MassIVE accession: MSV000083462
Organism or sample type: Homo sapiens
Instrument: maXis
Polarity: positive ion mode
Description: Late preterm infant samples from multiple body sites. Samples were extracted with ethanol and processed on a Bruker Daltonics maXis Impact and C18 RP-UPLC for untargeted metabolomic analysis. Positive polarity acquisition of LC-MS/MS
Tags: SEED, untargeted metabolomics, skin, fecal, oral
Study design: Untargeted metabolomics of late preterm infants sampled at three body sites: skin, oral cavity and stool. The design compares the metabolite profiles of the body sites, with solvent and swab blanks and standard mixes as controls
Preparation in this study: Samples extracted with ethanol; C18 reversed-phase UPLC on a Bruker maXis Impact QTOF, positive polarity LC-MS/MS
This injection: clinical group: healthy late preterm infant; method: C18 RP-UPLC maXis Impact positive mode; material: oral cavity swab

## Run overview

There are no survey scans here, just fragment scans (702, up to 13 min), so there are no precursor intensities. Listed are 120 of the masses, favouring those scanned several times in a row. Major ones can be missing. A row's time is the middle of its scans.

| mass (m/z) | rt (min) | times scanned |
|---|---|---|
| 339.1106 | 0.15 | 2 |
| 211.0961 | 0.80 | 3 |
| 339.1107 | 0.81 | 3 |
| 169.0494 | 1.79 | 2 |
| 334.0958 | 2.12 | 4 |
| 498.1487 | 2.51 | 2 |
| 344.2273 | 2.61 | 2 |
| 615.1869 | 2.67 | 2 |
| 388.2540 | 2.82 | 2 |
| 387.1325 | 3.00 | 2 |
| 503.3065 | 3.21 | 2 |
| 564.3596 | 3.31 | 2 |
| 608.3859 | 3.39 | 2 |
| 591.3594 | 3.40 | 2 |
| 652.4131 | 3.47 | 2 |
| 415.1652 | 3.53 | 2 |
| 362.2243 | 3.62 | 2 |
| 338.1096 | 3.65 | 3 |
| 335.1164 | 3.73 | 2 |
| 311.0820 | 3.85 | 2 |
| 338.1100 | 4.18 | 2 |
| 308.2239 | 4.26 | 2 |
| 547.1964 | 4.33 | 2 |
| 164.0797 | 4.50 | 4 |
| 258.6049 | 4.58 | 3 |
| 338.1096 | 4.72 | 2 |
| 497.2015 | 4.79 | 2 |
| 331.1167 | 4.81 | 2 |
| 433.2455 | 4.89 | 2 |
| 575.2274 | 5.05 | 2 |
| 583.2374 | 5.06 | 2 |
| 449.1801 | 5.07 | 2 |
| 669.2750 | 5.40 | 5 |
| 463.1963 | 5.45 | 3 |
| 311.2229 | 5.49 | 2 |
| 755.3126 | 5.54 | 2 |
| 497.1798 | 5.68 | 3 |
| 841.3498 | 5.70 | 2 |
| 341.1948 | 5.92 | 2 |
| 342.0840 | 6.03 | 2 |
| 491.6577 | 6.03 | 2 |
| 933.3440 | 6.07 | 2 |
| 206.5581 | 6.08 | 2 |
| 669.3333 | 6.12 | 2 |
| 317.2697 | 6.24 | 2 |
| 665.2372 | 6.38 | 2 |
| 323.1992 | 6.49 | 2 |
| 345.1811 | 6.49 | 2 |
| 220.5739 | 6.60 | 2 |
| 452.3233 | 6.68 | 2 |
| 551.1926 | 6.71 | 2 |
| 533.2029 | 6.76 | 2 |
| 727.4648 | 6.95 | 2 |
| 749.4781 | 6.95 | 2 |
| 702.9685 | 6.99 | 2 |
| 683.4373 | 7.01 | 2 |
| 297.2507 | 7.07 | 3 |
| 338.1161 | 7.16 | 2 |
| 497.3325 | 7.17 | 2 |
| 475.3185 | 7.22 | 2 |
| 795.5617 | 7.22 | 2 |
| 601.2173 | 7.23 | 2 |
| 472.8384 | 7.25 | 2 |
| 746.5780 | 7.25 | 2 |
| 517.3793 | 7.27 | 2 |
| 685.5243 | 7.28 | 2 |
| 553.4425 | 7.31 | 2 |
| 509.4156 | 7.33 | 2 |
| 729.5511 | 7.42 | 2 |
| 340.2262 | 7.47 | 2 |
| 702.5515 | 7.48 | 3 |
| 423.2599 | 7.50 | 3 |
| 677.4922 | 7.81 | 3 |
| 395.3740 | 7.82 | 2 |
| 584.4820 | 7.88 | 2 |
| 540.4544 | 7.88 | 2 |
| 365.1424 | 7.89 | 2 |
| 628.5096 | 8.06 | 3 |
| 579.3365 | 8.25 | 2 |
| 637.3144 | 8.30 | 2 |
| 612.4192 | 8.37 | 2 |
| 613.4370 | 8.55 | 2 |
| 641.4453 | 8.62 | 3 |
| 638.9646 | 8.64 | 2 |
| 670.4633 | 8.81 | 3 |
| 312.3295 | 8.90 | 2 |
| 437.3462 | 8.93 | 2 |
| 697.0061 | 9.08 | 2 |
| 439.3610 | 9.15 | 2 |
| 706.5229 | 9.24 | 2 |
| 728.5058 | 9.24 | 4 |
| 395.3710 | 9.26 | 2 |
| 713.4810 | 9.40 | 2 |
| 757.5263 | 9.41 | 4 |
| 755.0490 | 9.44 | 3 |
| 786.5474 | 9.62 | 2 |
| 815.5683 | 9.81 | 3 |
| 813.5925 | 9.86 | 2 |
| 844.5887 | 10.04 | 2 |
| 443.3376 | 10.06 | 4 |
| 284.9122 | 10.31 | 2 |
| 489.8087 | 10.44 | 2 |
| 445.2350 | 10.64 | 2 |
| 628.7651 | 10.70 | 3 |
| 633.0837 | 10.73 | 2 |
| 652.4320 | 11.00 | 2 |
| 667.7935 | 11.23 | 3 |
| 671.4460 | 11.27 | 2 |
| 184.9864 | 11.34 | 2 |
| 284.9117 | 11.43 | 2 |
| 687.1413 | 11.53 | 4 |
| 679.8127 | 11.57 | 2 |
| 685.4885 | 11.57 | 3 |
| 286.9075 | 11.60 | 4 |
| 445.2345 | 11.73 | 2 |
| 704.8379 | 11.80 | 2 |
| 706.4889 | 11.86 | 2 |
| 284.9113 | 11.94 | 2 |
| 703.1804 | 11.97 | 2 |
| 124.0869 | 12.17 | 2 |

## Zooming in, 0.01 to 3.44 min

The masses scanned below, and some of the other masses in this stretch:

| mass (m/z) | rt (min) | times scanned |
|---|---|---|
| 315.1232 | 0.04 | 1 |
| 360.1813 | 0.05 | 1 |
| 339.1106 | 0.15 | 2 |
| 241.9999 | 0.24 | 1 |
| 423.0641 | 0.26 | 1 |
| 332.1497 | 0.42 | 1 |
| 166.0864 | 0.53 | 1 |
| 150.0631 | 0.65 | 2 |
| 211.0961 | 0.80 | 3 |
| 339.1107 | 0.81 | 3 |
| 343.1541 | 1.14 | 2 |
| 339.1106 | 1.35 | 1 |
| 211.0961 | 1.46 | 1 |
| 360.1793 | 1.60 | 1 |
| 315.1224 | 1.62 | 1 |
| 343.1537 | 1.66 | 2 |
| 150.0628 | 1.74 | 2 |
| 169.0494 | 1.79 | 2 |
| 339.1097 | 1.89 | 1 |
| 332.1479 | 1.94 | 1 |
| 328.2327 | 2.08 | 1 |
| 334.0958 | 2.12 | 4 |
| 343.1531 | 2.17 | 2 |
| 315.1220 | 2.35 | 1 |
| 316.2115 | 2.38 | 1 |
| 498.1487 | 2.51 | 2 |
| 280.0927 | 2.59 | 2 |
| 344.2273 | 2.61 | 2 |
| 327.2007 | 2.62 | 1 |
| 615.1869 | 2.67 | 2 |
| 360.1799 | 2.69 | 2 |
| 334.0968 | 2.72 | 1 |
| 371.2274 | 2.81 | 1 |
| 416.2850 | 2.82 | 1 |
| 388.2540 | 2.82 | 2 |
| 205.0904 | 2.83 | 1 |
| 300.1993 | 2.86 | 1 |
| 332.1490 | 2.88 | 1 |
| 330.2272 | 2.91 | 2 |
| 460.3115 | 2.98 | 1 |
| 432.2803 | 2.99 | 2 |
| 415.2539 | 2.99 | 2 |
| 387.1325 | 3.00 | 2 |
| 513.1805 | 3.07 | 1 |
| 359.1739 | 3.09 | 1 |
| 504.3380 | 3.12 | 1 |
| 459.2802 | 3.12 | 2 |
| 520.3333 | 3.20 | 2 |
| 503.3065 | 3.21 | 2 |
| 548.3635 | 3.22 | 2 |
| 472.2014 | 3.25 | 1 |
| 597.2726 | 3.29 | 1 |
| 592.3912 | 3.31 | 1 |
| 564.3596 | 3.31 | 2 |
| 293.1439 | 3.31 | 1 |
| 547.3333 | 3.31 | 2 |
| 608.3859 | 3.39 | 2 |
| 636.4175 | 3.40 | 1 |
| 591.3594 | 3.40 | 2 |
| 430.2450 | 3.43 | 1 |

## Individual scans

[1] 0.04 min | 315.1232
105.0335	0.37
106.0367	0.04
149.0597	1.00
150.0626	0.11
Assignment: [M+H]+ of C18H18O5; best candidate, uncertain: Diethylene glycol dibenzoate, O=C(OCCOCCOC(=O)c1ccccc1)c1ccccc1.
Assigned peaks:
105.0335 C7H5O+
149.0597 C9H9O2+ loss of C9H10O3
Structure candidates for C18H18O5 [M+H]+, most likely first:
Diethylene glycol dibenzoate, O=C(OCCOCCOC(=O)c1ccccc1)c1ccccc1 (56%)
something else (44%)

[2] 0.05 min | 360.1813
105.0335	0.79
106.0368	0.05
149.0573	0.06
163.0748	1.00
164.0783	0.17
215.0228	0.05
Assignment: [M+NH4]+ of C20H22O5; best candidate, uncertain: Di(propylene glycol) dibenzoate, CC(COCC(C)OC(=O)c1ccccc1)OC(=O)c1ccccc1. Likely class: Benzene and substituted derivatives.
Assigned peaks:
105.0335 C7H5O+
163.0748 C10H11O2+ loss of C10H15NO3
Structure candidates for C20H22O5 [M+NH4]+, most likely first:
Di(propylene glycol) dibenzoate, CC(COCC(C)OC(=O)c1ccccc1)OC(=O)c1ccccc1 (63%)
2-(2-benzoyloxypropoxy)propyl benzoate, CC(COC(=O)c1ccccc1)OCC(C)OC(=O)c1ccccc1 (14%)
2-(1-benzoyloxypropan-2-yloxy)propyl benzoate, CC(COC(=O)c1ccccc1)OC(C)COC(=O)c1ccccc1 (6%)
3-(3-benzoyloxypropoxy)propyl benzoate, O=C(OCCCOCCCOC(=O)c1ccccc1)c1ccccc1 (4%)
something else (13%)

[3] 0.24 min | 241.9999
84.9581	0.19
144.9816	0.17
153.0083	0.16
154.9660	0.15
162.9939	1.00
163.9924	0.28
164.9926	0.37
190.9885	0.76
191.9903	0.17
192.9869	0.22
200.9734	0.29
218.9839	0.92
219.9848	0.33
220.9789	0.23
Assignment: Likely inorganic or metal-containing ion.

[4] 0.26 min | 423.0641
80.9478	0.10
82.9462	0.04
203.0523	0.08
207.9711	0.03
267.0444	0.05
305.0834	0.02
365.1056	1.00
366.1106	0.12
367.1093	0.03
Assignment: Likely metal adduct ion.

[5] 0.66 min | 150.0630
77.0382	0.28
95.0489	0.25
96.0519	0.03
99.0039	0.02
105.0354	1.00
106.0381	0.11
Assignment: The ion is C9H9O2+. What was isolated is the M+1 isotope of that ion.

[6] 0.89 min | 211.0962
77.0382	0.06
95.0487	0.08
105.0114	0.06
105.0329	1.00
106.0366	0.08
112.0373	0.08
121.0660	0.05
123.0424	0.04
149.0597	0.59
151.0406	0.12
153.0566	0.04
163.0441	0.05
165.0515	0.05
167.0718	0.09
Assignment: [M+H]+ of C11H14O4, probably 2-(2-Hydroxyethoxy)ethyl benzoate, O=C(OCCOCCO)c1ccccc1. A better scan would help confirm this.
Assigned peaks:
77.0382 C6H5+ phenyl
95.0487 C6H7O+ loss of C5H8O3
105.0329 C7H5O+ benzoyl
149.0597 C9H9O2+ (*CCOC(=O)c1ccccc1)
Structure candidates for C11H14O4 [M+H]+, most likely first:
2-(2-Hydroxyethoxy)ethyl benzoate, O=C(OCCOCCO)c1ccccc1 (73%)
something else (27%)

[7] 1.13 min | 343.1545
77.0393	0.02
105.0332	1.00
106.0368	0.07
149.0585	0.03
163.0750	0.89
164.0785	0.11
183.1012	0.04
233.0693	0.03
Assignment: [M+H]+ of C20H22O5; best candidate, uncertain: Di(propylene glycol) dibenzoate, CC(COCC(C)OC(=O)c1ccccc1)OC(=O)c1ccccc1. Likely class: Benzene and substituted derivatives.
Assigned peaks:
105.0332 C7H5O+
163.0750 C10H11O2+ loss of C10H12O3
183.1012 C10H15O3+ loss of C10H8O2
Structure candidates for C20H22O5 [M+H]+, most likely first:
Di(propylene glycol) dibenzoate, CC(COCC(C)OC(=O)c1ccccc1)OC(=O)c1ccccc1 (60%)
2-(2-benzoyloxypropoxy)propyl benzoate, CC(COC(=O)c1ccccc1)OCC(C)OC(=O)c1ccccc1 (11%)
3-(3-benzoyloxypropoxy)propyl benzoate, O=C(OCCCOCCCOC(=O)c1ccccc1)c1ccccc1 (10%)
2-(1-benzoyloxypropan-2-yloxy)propyl benzoate, CC(COC(=O)c1ccccc1)OC(C)COC(=O)c1ccccc1 (9%)
something else (10%)

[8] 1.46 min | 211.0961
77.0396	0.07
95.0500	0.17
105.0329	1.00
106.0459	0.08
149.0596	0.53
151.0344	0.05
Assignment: [M+H]+ of C11H14O4, probably 2-(2-Hydroxyethoxy)ethyl benzoate, O=C(OCCOCCO)c1ccccc1.
Assigned peaks:
95.0500 C6H7O+ loss of C5H8O3
105.0329 C7H5O+ benzoyl
149.0596 C9H9O2+ (*CCOC(=O)c1ccccc1)
Structure candidates for C11H14O4 [M+H]+, most likely first:
2-(2-Hydroxyethoxy)ethyl benzoate, O=C(OCCOCCO)c1ccccc1 (74%)
something else (26%)

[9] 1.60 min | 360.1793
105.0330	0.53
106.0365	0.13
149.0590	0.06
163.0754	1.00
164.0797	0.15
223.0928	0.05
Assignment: [M+NH4]+ of C20H22O5; best candidate, uncertain: Di(propylene glycol) dibenzoate, CC(COCC(C)OC(=O)c1ccccc1)OC(=O)c1ccccc1. Likely class: Benzene and substituted derivatives.
Assigned peaks:
105.0330 C7H5O+
149.0590 C9H9O2+
163.0754 C10H11O2+ loss of C10H15NO3
Structure candidates for C20H22O5 [M+NH4]+, most likely first:
Di(propylene glycol) dibenzoate, CC(COCC(C)OC(=O)c1ccccc1)OC(=O)c1ccccc1 (63%)
2-(2-benzoyloxypropoxy)propyl benzoate, CC(COC(=O)c1ccccc1)OCC(C)OC(=O)c1ccccc1 (14%)
2-(1-benzoyloxypropan-2-yloxy)propyl benzoate, CC(COC(=O)c1ccccc1)OC(C)COC(=O)c1ccccc1 (6%)
3-(3-benzoyloxypropoxy)propyl benzoate, O=C(OCCCOCCCOC(=O)c1ccccc1)c1ccccc1 (4%)
something else (13%)

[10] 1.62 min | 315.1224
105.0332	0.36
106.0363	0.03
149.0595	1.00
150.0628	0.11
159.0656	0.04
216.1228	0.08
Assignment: [M+H]+ of C18H18O5; best candidate, uncertain: Diethylene glycol dibenzoate, O=C(OCCOCCOC(=O)c1ccccc1)c1ccccc1.
Assigned peaks:
105.0332 C7H5O+
149.0595 C9H9O2+ loss of C9H10O3
159.0656 C7H11O4+ loss of C11H8O
Structure candidates for C18H18O5 [M+H]+, most likely first:
Diethylene glycol dibenzoate, O=C(OCCOCCOC(=O)c1ccccc1)c1ccccc1 (56%)
something else (44%)

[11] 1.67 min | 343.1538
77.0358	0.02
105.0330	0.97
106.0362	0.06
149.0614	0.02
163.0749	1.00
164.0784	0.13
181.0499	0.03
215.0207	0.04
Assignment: [M+H]+ of C20H22O5; best candidate, uncertain: Di(propylene glycol) dibenzoate, CC(COCC(C)OC(=O)c1ccccc1)OC(=O)c1ccccc1. Likely class: Benzene and substituted derivatives.
Assigned peaks:
105.0330 C7H5O+
163.0749 C10H11O2+ loss of C10H12O3
Structure candidates for C20H22O5 [M+H]+, most likely first:
Di(propylene glycol) dibenzoate, CC(COCC(C)OC(=O)c1ccccc1)OC(=O)c1ccccc1 (61%)
2-(2-benzoyloxypropoxy)propyl benzoate, CC(COC(=O)c1ccccc1)OCC(C)OC(=O)c1ccccc1 (11%)
3-(3-benzoyloxypropoxy)propyl benzoate, O=C(OCCCOCCCOC(=O)c1ccccc1)c1ccccc1 (10%)
2-(1-benzoyloxypropan-2-yloxy)propyl benzoate, CC(COC(=O)c1ccccc1)OC(C)COC(=O)c1ccccc1 (9%)
something else (9%)

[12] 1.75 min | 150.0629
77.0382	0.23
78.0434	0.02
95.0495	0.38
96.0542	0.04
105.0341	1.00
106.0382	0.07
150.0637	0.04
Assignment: The ion is C9H9O2+. What was isolated is the M+1 isotope of that ion.

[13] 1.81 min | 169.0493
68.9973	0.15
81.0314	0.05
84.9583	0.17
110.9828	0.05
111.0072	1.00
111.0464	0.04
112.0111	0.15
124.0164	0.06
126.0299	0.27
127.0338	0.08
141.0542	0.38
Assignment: [M+H]+ of C8H8O4; best candidate, uncertain: 2,6-Dimethoxyquinone, COC1=CC(=O)C=C(OC)C1=O. Likely class: Organooxygen compounds.
Assigned peaks:
68.9973 C3HO2+ loss of C5H8O2
111.0072 C5H3O3+ loss of C3H6O
141.0542 C7H9O3+ loss of CO
Structure candidates for C8H8O4 [M+H]+, most likely first:
2,6-Dimethoxyquinone, COC1=CC(=O)C=C(OC)C1=O (60%)
2,5-Dimethoxy-1,4-benzoquinone, COC1=CC(=O)C(OC)=CC1=O (14%)
4,5-dimethoxycyclohexa-3,5-diene-1,2-dione, COC1=CC(=O)C(=O)C=C1OC (5%)
3,5-dimethoxycyclohexa-3,5-diene-1,2-dione, COC1=CC(=O)C(=O)C(OC)=C1 (4%)
something else (17%)

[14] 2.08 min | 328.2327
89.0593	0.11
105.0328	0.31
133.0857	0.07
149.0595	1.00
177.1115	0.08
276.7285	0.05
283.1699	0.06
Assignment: Tentative composition C14H34NO7+. This spectrum alone may not be enough to confirm it.
Assigned peaks:
89.0593 C4H9O2+
105.0328 C7H5O+
133.0857 C6H13O3+
149.0595 C9H9O2+
177.1115 C8H17O4+
Structure candidates for C14H30O7 [M+NH4]+, most likely first:
CCC(CO)(CO)COCCOCCOCCOCCO (22%)
something else (78%)

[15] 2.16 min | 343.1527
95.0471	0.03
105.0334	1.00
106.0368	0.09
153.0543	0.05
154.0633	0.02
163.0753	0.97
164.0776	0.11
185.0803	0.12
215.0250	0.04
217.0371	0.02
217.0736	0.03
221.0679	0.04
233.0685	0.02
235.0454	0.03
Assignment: [M+H]+ of C20H22O5; best candidate, uncertain: Di(propylene glycol) dibenzoate, CC(COCC(C)OC(=O)c1ccccc1)OC(=O)c1ccccc1. Likely class: Benzene and substituted derivatives.
Assigned peaks:
105.0334 C7H5O+
153.0543 C8H9O3+ loss of C12H14O2
163.0753 C10H11O2+ loss of C10H12O3
185.0803 C9H13O4+ loss of C11H10O
Structure candidates for C20H22O5 [M+H]+, most likely first:
Di(propylene glycol) dibenzoate, CC(COCC(C)OC(=O)c1ccccc1)OC(=O)c1ccccc1 (60%)
2-(2-benzoyloxypropoxy)propyl benzoate, CC(COC(=O)c1ccccc1)OCC(C)OC(=O)c1ccccc1 (11%)
3-(3-benzoyloxypropoxy)propyl benzoate, O=C(OCCCOCCCOC(=O)c1ccccc1)c1ccccc1 (10%)
2-(1-benzoyloxypropan-2-yloxy)propyl benzoate, CC(COC(=O)c1ccccc1)OC(C)COC(=O)c1ccccc1 (9%)
something else (10%)

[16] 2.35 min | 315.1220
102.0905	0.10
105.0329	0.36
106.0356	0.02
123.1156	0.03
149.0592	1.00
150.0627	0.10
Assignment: [M+H]+ of C18H18O5; best candidate, uncertain: Diethylene glycol dibenzoate, O=C(OCCOCCOC(=O)c1ccccc1)c1ccccc1.
Assigned peaks:
105.0329 C7H5O+
149.0592 C9H9O2+ loss of C9H10O3
Structure candidates for C18H18O5 [M+H]+, most likely first:
Diethylene glycol dibenzoate, O=C(OCCOCCOC(=O)c1ccccc1)c1ccccc1 (56%)
something else (44%)

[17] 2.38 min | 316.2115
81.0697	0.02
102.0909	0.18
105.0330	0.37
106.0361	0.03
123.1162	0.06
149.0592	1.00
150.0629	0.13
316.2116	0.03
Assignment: C16H30NO5+; most likely C16H29NO5 as [M+H]+. No structure assigned. A better scan would help confirm this.
Assigned peaks:
102.0909 C5H12NO+
105.0330 C7H5O+
123.1162 C9H15+ loss of C7H15NO5
149.0592 C9H9O2+
316.2116 C16H30NO5+ (precursor)
Structure candidates for C16H29NO5 [M+H]+, most likely first:
COC(=O)CCC(=O)OCCN1C(C)(C)CC(O)CC1(C)C (9%)
CC1(C)CC(OC(=O)CCCC(=O)O)CC(C)(C)N1CCO (in silico) (3%)
something else (88%)

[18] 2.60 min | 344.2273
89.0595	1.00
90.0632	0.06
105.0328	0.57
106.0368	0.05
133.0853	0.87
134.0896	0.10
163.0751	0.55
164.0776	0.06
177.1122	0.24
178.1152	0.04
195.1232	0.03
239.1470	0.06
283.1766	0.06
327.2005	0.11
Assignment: [M+NH4]+ of C14H30O8, probably heptaethylene glycol, OCCOCCOCCOCCOCCOCCOCCO. Likely class: Organooxygen compounds.
Assigned peaks:
89.0595 C4H9O2+ (*CCOCCO)
105.0328 C7H5O+
133.0853 C6H13O3+ (*CCOCCOCCO)
163.0751 C10H11O2+
177.1122 C8H17O4+ (*CCOCCOCCOCCO)
283.1766 C12H27O7+ (*OCCOCCOCCOCCOCCOCCO)
327.2005 C14H31O8+ loss of NH3
Structure candidates for C14H30O8 [M+NH4]+, most likely first:
heptaethylene glycol, OCCOCCOCCOCCOCCOCCOCCO (87%)
something else (13%)

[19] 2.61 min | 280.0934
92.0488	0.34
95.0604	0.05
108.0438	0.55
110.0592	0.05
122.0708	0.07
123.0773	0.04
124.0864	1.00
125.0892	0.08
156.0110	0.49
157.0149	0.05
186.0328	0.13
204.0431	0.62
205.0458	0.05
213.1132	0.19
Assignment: Small ions: 124.0864 C6H10N3+, 122.0708 C6H8N3+, 92.0488 C6H6N+.

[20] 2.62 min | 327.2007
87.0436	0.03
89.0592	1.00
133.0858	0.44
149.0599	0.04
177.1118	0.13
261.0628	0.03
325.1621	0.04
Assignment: Comes out with scan 18, and the two masses fit one molecule, C14H30O8, as [M+NH4]+ there and [M+H]+ here. [M+H]+ of C14H30O8: heptaethylene glycol, OCCOCCOCCOCCOCCOCCOCCO. Likely class: Organooxygen compounds.
Assigned peaks:
89.0592 C4H9O2+ (*CCOCCO)
133.0858 C6H13O3+ (*CCOCCOCCO)
149.0599 C9H9O2+
177.1118 C8H17O4+ (*CCOCCOCCOCCO)
Structure candidates for C14H30O8 [M+H]+, most likely first:
heptaethylene glycol, OCCOCCOCCOCCOCCOCCOCCO (97%)
something else (3%)

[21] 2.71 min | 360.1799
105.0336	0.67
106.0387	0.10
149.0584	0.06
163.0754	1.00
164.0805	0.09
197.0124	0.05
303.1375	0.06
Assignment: [M+NH4]+ of C20H22O5; best candidate, uncertain: Di(propylene glycol) dibenzoate, CC(COCC(C)OC(=O)c1ccccc1)OC(=O)c1ccccc1. Likely class: Benzene and substituted derivatives.
Assigned peaks:
105.0336 C7H5O+
163.0754 C10H11O2+ loss of C10H15NO3
Structure candidates for C20H22O5 [M+NH4]+, most likely first:
Di(propylene glycol) dibenzoate, CC(COCC(C)OC(=O)c1ccccc1)OC(=O)c1ccccc1 (63%)
2-(2-benzoyloxypropoxy)propyl benzoate, CC(COC(=O)c1ccccc1)OCC(C)OC(=O)c1ccccc1 (14%)
2-(1-benzoyloxypropan-2-yloxy)propyl benzoate, CC(COC(=O)c1ccccc1)OC(C)COC(=O)c1ccccc1 (6%)
3-(3-benzoyloxypropoxy)propyl benzoate, O=C(OCCCOCCCOC(=O)c1ccccc1)c1ccccc1 (4%)
something else (13%)

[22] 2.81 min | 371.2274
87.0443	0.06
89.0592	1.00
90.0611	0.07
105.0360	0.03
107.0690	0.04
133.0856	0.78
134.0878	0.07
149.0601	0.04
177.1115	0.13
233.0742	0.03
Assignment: [M+H]+ of C16H34O9: Octaethylene glycol, OCCOCCOCCOCCOCCOCCOCCOCCO.
Assigned peaks:
87.0443 C4H7O2+
89.0592 C4H9O2+ (*CCOCCO)
133.0856 C6H13O3+ (*CCOCCOCCO)
149.0601 C9H9O2+
177.1115 C8H17O4+ (*CCOCCOCCOCCO)
Structure candidates for C16H34O9 [M+H]+, most likely first:
Octaethylene glycol, OCCOCCOCCOCCOCCOCCOCCOCCO (92%)
something else (8%)

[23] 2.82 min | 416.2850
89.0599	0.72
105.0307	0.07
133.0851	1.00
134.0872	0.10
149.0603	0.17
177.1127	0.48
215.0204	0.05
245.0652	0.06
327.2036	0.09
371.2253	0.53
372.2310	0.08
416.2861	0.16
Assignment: C18H42NO9+; most likely C18H38O9 as [M+NH4]+. No structure assigned. Likely class: Organooxygen compounds.
Assigned peaks:
89.0599 C4H9O2+
133.0851 C6H13O3+
149.0603 C9H9O2+
177.1127 C8H17O4+
416.2861 C18H42NO9+ (precursor)
Structure candidates for C18H38O9 [M+NH4]+, most likely first:
3,6,9,12,15,18,21,24-octaoxahexacosan-1-ol, CCOCCOCCOCCOCCOCCOCCOCCOCCO (41%)
something else (59%)

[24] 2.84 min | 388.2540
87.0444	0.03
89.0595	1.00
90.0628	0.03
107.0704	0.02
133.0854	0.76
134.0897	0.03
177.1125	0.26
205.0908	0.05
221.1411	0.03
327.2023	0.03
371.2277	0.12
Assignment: Appears at about the same time as scan 22, and the two masses fit one molecule, C16H34O9, as [M+H]+ there and [M+NH4]+ here. [M+NH4]+ of C16H34O9, probably Octaethylene glycol, OCCOCCOCCOCCOCCOCCOCCOCCO. Likely class: Organooxygen compounds.
Assigned peaks:
89.0595 C4H9O2+ (*CCOCCO)
133.0854 C6H13O3+ (*CCOCCOCCO)
177.1125 C8H17O4+ (*CCOCCOCCOCCO)
371.2277 C16H35O9+ loss of NH3
Structure candidates for C16H34O9 [M+NH4]+, most likely first:
Octaethylene glycol, OCCOCCOCCOCCOCCOCCOCCOCCO (89%)
something else (11%)

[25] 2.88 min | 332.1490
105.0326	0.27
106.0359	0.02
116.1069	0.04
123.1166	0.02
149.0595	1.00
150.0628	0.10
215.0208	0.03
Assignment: [M+NH4]+ of C18H18O5: Diethylene glycol dibenzoate, O=C(OCCOCCOC(=O)c1ccccc1)c1ccccc1. Likely class: Benzene and substituted derivatives.
Assigned peaks:
105.0326 C7H5O+ benzoyl
149.0595 C9H9O2+ (*CCOC(=O)c1ccccc1)
Structure candidates for C18H18O5 [M+NH4]+, most likely first:
Diethylene glycol dibenzoate, O=C(OCCOCCOC(=O)c1ccccc1)c1ccccc1 (97%)
something else (3%)

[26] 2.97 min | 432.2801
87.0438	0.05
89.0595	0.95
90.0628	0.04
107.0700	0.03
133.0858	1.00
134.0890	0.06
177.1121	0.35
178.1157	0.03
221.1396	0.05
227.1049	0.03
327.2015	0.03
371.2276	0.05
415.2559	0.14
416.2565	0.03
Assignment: [M+NH4]+ of C18H38O10, probably Nonaethylene glycol, OCCOCCOCCOCCOCCOCCOCCOCCOCCO. Likely class: Organooxygen compounds.
Assigned peaks:
87.0438 C4H7O2+
89.0595 C4H9O2+ (*CCOCCO)
133.0858 C6H13O3+ (*CCOCCOCCO)
177.1121 C8H17O4+ (*CCOCCOCCOCCO)
371.2276 C16H35O9+ (*OCCOCCOCCOCCOCCOCCOCCOCCO)
415.2559 C18H39O10+ loss of NH3
Structure candidates for C18H38O10 [M+NH4]+, most likely first:
Nonaethylene glycol, OCCOCCOCCOCCOCCOCCOCCOCCOCCO (88%)
something else (12%)

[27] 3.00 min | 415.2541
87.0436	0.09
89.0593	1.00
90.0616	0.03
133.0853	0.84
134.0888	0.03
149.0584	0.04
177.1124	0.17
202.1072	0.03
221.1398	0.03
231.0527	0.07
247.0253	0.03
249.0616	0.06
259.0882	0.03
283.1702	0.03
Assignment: Elutes with scan 26, and the two masses fit one molecule, C18H38O10, as [M+NH4]+ there and [M+H]+ here. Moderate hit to Nonaethylene glycol, OCCOCCOCCOCCOCCOCCOCCOCCOCCO; C18H38O10 as [M+H]+. The formula is firmer than the structure.
Assigned peaks:
87.0436 C4H7O2+
89.0593 C4H9O2+
133.0853 C6H13O3+
177.1124 C8H17O4+

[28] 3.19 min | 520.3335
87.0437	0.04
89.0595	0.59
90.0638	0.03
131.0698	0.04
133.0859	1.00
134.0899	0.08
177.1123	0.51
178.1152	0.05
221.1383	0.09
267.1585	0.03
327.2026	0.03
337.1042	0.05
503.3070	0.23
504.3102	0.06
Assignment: [M+NH4]+ of C22H46O12: undecaethylene glycol, OCCOCCOCCOCCOCCOCCOCCOCCOCCOCCOCCO. Likely class: Organooxygen compounds.
Assigned peaks:
87.0437 C4H7O2+
89.0595 C4H9O2+ (*CCOCCO)
133.0859 C6H13O3+ (*CCOCCOCCO)
177.1123 C8H17O4+ (*CCOCCOCCOCCO)
221.1383 C10H21O5+ (*CCOCCOCCOCCOCCO)
503.3070 C22H47O12+ loss of NH3
Structure candidates for C22H46O12 [M+NH4]+, most likely first:
undecaethylene glycol, OCCOCCOCCOCCOCCOCCOCCOCCOCCOCCOCCO (94%)
something else (6%)

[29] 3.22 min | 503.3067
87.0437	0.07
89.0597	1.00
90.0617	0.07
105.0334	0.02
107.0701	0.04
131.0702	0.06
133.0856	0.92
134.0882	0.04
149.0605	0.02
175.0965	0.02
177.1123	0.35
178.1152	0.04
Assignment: Comes out with scan 28, and the two masses fit one molecule, C22H46O12, as [M+NH4]+ there and [M+H]+ here. [M+H]+, C22H46O12, OCCOCCOCCOCCOCCOCCOCCOCCOCCOCCOCCO, undecaethylene glycol [level 2]. Compound class: Organic oxygen compounds / Organooxygen compounds.
Assigned peaks:
87.0437 C4H7O2+
89.0597 C4H9O2+ (*CCOCCO)
107.0701 C4H11O3+ (*OCCOCCO)
131.0702 C6H11O3+
133.0856 C6H13O3+ (*CCOCCOCCO)
175.0965 C8H15O4+
177.1123 C8H17O4+ (*CCOCCOCCOCCO)

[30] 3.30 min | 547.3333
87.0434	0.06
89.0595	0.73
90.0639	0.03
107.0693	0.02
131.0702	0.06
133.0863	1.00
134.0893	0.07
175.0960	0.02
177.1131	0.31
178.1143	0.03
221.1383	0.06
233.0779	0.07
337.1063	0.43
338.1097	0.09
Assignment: [M+H]+ of C24H50O13, probably dodecaethylene glycol, OCCOCCOCCOCCOCCOCCOCCOCCOCCOCCOCCOCCO. Likely class: Organooxygen compounds.
Assigned peaks:
87.0434 C4H7O2+
89.0595 C4H9O2+ (*CCOCCO)
131.0702 C6H11O3+
133.0863 C6H13O3+ (*CCOCCOCCO)
177.1131 C8H17O4+ (*CCOCCOCCOCCO)
221.1383 C10H21O5+ (*CCOCCOCCOCCOCCO)
Structure candidates for C24H50O13 [M+H]+, most likely first:
dodecaethylene glycol, OCCOCCOCCOCCOCCOCCOCCOCCOCCOCCOCCOCCO (78%)
something else (22%)

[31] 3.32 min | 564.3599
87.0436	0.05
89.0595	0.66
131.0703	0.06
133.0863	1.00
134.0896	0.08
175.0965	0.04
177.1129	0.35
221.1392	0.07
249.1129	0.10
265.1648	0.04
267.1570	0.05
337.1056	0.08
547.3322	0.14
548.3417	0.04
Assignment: Comes out with scan 30, and the two masses fit one molecule, C24H50O13, as [M+H]+ there and [M+NH4]+ here. [M+NH4]+ of C24H50O13. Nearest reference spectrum dodecaethylene glycol, OCCOCCOCCOCCOCCOCCOCCOCCOCCOCCOCCOCCO; the fit is partial, so an isomer is as likely. (Organooxygen compounds).
Assigned peaks:
87.0436 C4H7O2+
89.0595 C4H9O2+
131.0703 C6H11O3+
133.0863 C6H13O3+
175.0965 C8H15O4+
177.1129 C8H17O4+
221.1392 C10H21O5+
265.1648 C12H25O6+
547.3322 C24H51O13+ loss of NH3

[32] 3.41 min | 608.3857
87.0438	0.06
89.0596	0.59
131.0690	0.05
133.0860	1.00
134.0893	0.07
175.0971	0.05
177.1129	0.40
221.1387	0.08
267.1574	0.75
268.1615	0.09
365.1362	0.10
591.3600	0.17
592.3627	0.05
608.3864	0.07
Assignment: [M+NH4]+ of C26H54O14, probably HO-PEG13-OH, OCCOCCOCCOCCOCCOCCOCCOCCOCCOCCOCCOCCOCCO. Likely class: Organooxygen compounds.
Assigned peaks:
87.0438 C4H7O2+
89.0596 C4H9O2+ (*CCOCCO)
133.0860 C6H13O3+ (*CCOCCOCCO)
175.0971 C8H15O4+
177.1129 C8H17O4+ (*CCOCCOCCOCCO)
221.1387 C10H21O5+ (*CCOCCOCCOCCOCCO)
591.3600 C26H55O14+ loss of NH3
608.3864 C26H58NO14+ (precursor)
Structure candidates for C26H54O14 [M+NH4]+, most likely first:
HO-PEG13-OH, OCCOCCOCCOCCOCCOCCOCCOCCOCCOCCOCCOCCOCCO (72%)
something else (28%)

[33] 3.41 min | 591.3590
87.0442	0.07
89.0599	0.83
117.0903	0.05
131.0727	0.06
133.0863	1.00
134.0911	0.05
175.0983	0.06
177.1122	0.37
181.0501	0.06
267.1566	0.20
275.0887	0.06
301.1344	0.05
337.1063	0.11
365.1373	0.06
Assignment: Elutes with scan 32, and together they fit one molecule, C26H54O14, as [M+NH4]+ there and [M+H]+ here. Formula C26H54O14, ion [M+H]+. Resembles HO-PEG13-OH (OCCOCCOCCOCCOCCOCCOCCOCCOCCOCCOCCOCCOCCO) but not peak for peak; possibly an isomer.
Assigned peaks:
87.0442 C4H7O2+
89.0599 C4H9O2+
117.0903 C6H13O2+
133.0863 C6H13O3+
177.1122 C8H17O4+

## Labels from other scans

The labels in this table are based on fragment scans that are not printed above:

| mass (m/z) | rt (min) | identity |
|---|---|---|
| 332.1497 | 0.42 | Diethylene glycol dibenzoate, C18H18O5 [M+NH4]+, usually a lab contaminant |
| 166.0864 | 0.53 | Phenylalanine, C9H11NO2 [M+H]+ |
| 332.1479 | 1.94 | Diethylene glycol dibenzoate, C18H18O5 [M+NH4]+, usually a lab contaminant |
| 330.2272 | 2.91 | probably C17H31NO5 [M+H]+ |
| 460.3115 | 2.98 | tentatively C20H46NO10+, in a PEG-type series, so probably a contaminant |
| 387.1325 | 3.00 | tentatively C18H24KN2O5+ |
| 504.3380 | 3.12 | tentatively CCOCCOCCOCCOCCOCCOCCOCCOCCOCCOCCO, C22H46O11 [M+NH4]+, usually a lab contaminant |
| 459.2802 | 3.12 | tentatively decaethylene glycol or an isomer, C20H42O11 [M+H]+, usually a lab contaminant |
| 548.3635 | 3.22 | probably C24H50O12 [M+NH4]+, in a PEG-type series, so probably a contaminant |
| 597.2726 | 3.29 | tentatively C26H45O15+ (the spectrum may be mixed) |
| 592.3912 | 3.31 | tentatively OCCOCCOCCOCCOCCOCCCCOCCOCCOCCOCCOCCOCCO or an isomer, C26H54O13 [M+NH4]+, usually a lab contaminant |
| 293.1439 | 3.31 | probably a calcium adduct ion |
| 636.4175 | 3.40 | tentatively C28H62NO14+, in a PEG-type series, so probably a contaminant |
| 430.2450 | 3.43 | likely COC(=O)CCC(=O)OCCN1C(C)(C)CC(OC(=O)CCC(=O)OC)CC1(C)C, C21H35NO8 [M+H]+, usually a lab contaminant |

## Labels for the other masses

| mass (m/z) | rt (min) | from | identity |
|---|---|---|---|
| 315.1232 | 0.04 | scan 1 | tentatively Diethylene glycol dibenzoate, C18H18O5 [M+H]+, usually a lab contaminant |
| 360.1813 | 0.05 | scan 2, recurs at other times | tentatively Di(propylene glycol) dibenzoate, C20H22O5 [M+NH4]+, usually a lab contaminant (perhaps background, or a peak's tail) |
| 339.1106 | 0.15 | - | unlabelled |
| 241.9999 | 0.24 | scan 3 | probably an inorganic or metal-containing ion |
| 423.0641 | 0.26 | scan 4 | probably a metal adduct ion |
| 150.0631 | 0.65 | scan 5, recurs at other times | perhaps an isotope peak of C9H9O2+ (perhaps background, or a peak's tail) |
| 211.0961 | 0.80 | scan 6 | likely 2-(2-Hydroxyethoxy)ethyl benzoate, C11H14O4 [M+H]+, usually a lab contaminant |
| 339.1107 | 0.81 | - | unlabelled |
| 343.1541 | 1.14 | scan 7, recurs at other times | tentatively Di(propylene glycol) dibenzoate, C20H22O5 [M+H]+, usually a lab contaminant (perhaps background, or a peak's tail) |
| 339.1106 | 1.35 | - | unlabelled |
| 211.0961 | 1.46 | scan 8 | likely 2-(2-Hydroxyethoxy)ethyl benzoate, C11H14O4 [M+H]+, usually a lab contaminant |
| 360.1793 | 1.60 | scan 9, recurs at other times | tentatively Di(propylene glycol) dibenzoate, C20H22O5 [M+NH4]+, usually a lab contaminant (perhaps background, or a peak's tail) |
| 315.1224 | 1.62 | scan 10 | tentatively Diethylene glycol dibenzoate, C18H18O5 [M+H]+, usually a lab contaminant |
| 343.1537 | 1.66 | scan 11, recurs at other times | tentatively Di(propylene glycol) dibenzoate, C20H22O5 [M+H]+, usually a lab contaminant (perhaps background, or a peak's tail) |
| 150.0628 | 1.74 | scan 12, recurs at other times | perhaps an isotope peak of C9H9O2+ (perhaps background, or a peak's tail) |
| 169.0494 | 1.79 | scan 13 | tentatively 2,6-Dimethoxyquinone, C8H8O4 [M+H]+ |
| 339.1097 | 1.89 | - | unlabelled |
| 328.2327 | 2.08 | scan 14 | tentatively C14H34NO7+ |
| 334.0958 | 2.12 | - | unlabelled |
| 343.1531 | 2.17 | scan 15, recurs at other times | tentatively Di(propylene glycol) dibenzoate, C20H22O5 [M+H]+, usually a lab contaminant (perhaps background, or a peak's tail) |
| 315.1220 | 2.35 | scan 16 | tentatively Diethylene glycol dibenzoate, C18H18O5 [M+H]+, usually a lab contaminant |
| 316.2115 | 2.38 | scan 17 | probably C16H29NO5 [M+H]+ |
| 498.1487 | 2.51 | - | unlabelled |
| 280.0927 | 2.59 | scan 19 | unlabelled |
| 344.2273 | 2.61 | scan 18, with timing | probably [M+NH4]+ of the molecule that gives 327.2007 (heptaethylene glycol), usually a lab contaminant |
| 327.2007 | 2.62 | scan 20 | heptaethylene glycol, C14H30O8 [M+H]+, usually a lab contaminant |
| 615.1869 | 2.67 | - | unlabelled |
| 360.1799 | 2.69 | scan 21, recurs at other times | tentatively Di(propylene glycol) dibenzoate, C20H22O5 [M+NH4]+, usually a lab contaminant (perhaps background, or a peak's tail) |
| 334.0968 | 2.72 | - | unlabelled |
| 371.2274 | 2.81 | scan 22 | Octaethylene glycol, C16H34O9 [M+H]+, usually a lab contaminant |
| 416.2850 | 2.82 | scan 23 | probably C18H38O9 [M+NH4]+, in a PEG-type series, so probably a contaminant |
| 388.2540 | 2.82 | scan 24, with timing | probably [M+NH4]+ of the molecule that gives 371.2274 (Octaethylene glycol), usually a lab contaminant |
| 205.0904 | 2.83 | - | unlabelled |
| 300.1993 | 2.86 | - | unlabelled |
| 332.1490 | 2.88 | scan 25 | Diethylene glycol dibenzoate, C18H18O5 [M+NH4]+, usually a lab contaminant |
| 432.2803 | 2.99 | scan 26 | likely Nonaethylene glycol, C18H38O10 [M+NH4]+, usually a lab contaminant |
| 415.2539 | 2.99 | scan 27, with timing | probably [M+H]+ of the molecule that gives 432.2803 (likely Nonaethylene glycol), usually a lab contaminant |
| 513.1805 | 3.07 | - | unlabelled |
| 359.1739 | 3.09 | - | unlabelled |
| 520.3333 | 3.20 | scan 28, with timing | probably [M+NH4]+ of the molecule that gives 503.3065 (putatively undecaethylene glycol), usually a lab contaminant |
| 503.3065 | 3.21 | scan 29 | putatively undecaethylene glycol, C22H46O12 [M+H]+, usually a lab contaminant |
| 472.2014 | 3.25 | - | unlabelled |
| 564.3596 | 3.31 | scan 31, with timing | probably [M+NH4]+ of the molecule that gives 547.3333 (likely dodecaethylene glycol), usually a lab contaminant |
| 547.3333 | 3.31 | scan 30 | likely dodecaethylene glycol, C24H50O13 [M+H]+, usually a lab contaminant |
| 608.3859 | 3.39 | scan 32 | likely HO-PEG13-OH, C26H54O14 [M+NH4]+, usually a lab contaminant |
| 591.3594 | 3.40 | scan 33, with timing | probably [M+H]+ of the molecule that gives 608.3859 (likely HO-PEG13-OH), usually a lab contaminant |

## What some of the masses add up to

- At 2.62 min, 2 masses probably come from one molecule, heptaethylene glycol (C14H30O8), usually a lab contaminant: 327.2007 [M+H]+ and 344.2273 [M+NH4]+.
- At 2.81 min, 2 masses probably come from one molecule, Octaethylene glycol (C16H34O9), usually a lab contaminant: 371.2274 [M+H]+ and 388.2540 [M+NH4]+.
- At 2.99 min, 2 masses probably come from one molecule, likely Nonaethylene glycol (C18H38O10), usually a lab contaminant: 432.2803 [M+NH4]+ and 415.2539 [M+H]+.
- At 3.21 min, 2 masses probably come from one molecule, putatively undecaethylene glycol (C22H46O12), usually a lab contaminant: 503.3065 [M+H]+ and 520.3333 [M+NH4]+.
- At 3.31 min, 2 masses probably come from one molecule, likely dodecaethylene glycol (C24H50O13), usually a lab contaminant: 547.3333 [M+H]+ and 564.3596 [M+NH4]+.
- At 3.39 min, 2 masses probably come from one molecule, likely HO-PEG13-OH (C26H54O14), usually a lab contaminant: 608.3859 [M+NH4]+ and 591.3594 [M+H]+.